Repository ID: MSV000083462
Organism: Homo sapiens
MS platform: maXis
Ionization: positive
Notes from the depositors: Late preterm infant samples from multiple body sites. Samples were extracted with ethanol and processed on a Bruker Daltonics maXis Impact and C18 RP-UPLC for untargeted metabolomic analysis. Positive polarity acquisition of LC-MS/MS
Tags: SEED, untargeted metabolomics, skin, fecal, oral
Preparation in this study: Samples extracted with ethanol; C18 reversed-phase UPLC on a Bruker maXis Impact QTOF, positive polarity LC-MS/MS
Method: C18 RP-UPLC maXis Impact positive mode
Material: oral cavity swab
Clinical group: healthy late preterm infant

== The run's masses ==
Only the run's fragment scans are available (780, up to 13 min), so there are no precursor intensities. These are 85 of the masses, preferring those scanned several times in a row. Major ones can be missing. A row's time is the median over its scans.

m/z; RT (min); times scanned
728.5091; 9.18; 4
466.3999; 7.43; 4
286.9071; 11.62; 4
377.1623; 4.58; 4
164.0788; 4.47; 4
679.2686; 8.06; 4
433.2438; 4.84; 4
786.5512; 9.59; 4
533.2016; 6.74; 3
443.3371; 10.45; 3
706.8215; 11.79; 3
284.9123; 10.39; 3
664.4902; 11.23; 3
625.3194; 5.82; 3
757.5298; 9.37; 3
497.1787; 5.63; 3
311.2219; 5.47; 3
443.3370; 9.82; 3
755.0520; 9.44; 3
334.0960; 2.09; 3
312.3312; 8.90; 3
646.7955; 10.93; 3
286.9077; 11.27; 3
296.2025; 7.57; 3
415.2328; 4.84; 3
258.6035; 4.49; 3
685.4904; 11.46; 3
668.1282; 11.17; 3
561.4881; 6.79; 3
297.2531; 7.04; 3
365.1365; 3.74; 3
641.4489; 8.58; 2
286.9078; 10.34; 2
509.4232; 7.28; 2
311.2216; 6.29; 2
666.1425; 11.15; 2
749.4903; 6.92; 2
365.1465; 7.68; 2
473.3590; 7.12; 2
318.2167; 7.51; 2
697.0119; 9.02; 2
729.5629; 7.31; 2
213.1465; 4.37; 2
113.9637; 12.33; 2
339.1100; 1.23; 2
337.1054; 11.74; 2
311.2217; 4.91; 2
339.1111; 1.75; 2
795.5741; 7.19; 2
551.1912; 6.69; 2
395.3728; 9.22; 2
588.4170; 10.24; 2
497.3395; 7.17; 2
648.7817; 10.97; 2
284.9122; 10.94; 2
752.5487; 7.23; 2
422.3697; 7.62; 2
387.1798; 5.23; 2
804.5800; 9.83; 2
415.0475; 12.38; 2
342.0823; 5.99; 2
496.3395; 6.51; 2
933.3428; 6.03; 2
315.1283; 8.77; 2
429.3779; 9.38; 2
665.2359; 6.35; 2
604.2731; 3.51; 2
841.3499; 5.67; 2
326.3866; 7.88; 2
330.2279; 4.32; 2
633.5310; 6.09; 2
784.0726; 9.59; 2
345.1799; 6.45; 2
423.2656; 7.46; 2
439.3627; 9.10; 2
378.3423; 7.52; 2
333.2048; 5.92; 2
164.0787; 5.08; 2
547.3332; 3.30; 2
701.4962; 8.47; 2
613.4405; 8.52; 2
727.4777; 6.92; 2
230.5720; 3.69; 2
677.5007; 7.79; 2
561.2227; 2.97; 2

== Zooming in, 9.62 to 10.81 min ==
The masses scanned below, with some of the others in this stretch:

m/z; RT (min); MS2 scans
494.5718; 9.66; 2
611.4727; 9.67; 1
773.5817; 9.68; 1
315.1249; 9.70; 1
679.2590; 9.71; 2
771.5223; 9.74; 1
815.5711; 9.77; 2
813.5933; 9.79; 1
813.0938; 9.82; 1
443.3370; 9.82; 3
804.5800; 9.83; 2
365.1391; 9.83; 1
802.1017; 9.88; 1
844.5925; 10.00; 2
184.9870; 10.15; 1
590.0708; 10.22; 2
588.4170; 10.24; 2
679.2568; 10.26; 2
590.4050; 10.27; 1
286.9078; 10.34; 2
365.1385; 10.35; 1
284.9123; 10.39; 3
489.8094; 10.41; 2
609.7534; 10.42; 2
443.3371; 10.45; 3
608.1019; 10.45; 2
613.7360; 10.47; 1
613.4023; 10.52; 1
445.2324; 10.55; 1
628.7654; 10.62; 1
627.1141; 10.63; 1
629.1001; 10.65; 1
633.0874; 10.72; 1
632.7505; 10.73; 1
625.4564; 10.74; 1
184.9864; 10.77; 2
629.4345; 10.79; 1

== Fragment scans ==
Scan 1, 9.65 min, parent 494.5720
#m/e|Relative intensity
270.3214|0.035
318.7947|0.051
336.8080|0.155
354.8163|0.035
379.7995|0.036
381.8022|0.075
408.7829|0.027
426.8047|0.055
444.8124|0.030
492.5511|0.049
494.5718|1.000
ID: Reads as inorganic or metal-containing ion. (p = 0.80)

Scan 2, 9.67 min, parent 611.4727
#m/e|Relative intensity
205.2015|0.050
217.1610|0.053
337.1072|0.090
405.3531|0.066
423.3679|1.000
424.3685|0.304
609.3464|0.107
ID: Best ion formula, uncertain: C39H63O5+. This scan alone may not settle the call. Some main peaks are unassigned, so the spectrum may be mixed.

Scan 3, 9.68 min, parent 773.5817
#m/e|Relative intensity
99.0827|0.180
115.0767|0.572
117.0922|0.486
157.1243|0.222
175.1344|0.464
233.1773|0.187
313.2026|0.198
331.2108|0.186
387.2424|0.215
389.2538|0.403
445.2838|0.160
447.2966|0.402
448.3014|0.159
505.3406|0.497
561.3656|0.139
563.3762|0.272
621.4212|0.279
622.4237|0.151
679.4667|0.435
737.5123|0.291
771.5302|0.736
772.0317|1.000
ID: By mass alone: 157.1243 C9H17O2+.

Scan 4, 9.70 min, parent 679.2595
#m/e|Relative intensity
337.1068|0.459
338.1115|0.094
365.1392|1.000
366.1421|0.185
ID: Candidate ion formulas, none certain: C33H43O15+, score 0.42.

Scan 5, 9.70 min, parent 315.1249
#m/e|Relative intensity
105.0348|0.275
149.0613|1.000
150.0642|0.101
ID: [M+H]+ of C18H18O5; probably Diethylene glycol dibenzoate, O=C(OCCOCCOC(=O)c1ccccc1)c1ccccc1 or a near isomer. (p = 0.89).
Candidates for C18H18O5 [M+H]+, with the chance of each: Diethylene glycol dibenzoate, O=C(OCCOCCOC(=O)c1ccccc1)c1ccccc1 (0.45) | something else (0.55)
Fragment ions: m/z 149.0613 C9H9O2+ | m/z 105.0348 C7H5O+

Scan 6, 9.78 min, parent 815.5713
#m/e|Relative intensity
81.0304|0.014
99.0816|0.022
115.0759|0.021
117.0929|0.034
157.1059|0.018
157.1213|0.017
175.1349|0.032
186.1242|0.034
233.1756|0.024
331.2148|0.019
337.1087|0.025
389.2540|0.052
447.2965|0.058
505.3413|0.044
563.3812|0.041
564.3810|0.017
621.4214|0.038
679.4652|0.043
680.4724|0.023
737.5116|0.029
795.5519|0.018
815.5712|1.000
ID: By mass alone: 117.0929 C6H13O2+.

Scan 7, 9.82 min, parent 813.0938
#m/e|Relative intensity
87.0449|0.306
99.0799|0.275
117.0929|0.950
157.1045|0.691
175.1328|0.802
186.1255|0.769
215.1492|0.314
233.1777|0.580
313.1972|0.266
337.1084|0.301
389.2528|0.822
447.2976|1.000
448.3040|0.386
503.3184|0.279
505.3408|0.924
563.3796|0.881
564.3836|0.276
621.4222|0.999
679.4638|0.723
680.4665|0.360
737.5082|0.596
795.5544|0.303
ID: By mass alone: 117.0929 C6H13O2+, 87.0449 C4H7O2+.

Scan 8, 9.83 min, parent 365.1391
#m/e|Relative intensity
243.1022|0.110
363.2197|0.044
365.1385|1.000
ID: Best ion formula, uncertain: C20H22NaO5+. This scan alone may not settle the call. (p = 0.88)

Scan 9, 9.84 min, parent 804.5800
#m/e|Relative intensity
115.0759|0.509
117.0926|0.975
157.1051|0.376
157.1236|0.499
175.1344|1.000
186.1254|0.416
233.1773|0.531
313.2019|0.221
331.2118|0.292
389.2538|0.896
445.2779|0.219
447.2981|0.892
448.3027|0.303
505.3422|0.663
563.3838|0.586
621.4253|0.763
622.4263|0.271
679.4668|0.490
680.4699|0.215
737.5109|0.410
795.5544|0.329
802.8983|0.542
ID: Not annotated.

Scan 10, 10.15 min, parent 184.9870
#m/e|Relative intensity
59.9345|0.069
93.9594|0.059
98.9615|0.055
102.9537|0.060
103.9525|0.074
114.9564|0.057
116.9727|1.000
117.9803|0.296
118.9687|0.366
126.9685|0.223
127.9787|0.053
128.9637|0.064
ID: Reads as inorganic or metal-containing ion. (p = 0.80)

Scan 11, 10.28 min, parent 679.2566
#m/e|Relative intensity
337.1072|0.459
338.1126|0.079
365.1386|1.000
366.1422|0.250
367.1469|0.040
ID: Candidate ion formulas, none certain: C33H43O15+, score 0.25.

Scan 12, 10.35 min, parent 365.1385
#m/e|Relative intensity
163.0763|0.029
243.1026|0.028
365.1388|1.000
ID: Best ion formula, uncertain: C20H22NaO5+. This scan alone may not settle the call. (p = 0.87).
Fragment ions: m/z 365.1388 precursor | m/z 243.1026 C15H15O3+ | m/z 163.0763 C10H11O2+

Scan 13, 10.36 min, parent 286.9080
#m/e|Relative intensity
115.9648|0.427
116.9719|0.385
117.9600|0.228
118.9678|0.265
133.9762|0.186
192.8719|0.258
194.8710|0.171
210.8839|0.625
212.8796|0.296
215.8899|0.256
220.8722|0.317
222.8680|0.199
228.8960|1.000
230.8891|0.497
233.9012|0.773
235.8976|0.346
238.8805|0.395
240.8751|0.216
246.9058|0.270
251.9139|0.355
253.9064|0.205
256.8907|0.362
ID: Reads as inorganic or metal-containing ion. (p = 0.80)

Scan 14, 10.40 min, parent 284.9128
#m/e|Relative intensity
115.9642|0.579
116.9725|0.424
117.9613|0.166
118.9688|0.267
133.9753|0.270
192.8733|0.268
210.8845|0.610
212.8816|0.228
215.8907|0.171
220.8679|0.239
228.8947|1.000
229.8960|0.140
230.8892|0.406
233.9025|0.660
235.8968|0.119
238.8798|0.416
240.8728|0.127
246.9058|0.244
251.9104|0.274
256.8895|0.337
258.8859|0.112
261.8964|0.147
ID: Reads as inorganic or metal-containing ion. (p = 0.80)

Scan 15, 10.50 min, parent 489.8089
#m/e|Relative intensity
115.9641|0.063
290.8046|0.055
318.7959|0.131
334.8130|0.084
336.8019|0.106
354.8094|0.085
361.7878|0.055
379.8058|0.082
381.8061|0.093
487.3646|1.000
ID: Reads as inorganic or metal-containing ion. (p = 0.80)

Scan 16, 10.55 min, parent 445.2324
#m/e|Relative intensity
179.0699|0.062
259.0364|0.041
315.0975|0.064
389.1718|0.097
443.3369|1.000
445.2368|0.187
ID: Best ion formula, uncertain: C20H39NaO7P+. Some main peaks are unassigned, so the spectrum may be mixed.

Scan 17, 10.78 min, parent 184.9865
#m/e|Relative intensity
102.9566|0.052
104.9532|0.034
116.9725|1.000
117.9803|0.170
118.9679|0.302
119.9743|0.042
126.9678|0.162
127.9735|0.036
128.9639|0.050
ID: Reads as inorganic or metal-containing ion. (p = 0.80)

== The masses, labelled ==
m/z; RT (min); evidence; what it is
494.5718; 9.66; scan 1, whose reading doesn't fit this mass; unassigned
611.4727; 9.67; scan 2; tentatively C39H63O5+ (the spectrum may be mixed)
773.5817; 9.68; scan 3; unassigned
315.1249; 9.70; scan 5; likely Diethylene glycol dibenzoate or an isomer, C18H18O5 [M+H]+, usually a lab contaminant
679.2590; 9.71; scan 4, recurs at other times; unassigned (perhaps background, or a peak's tail)
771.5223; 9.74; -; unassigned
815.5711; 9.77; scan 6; unassigned
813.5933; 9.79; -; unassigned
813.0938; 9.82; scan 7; unassigned
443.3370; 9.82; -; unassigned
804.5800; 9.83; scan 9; unassigned
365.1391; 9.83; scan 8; tentatively C20H22NaO5+
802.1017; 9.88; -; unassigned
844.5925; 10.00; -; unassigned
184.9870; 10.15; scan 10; probably an inorganic or metal-containing ion
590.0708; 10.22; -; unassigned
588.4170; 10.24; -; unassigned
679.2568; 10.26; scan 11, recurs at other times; unassigned (perhaps background, or a peak's tail)
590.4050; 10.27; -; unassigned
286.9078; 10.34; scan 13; probably an inorganic or metal-containing ion
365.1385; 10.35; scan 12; tentatively C20H22NaO5+
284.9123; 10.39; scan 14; probably an inorganic or metal-containing ion
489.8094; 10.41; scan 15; probably an inorganic or metal-containing ion
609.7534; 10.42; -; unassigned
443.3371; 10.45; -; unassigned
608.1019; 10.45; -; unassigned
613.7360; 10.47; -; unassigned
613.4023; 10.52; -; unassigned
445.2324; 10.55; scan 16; tentatively C20H39NaO7P+ (the spectrum may be mixed)
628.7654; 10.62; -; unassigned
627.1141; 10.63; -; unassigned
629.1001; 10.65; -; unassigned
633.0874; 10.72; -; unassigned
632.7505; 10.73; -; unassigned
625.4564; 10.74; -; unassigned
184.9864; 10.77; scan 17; probably an inorganic or metal-containing ion
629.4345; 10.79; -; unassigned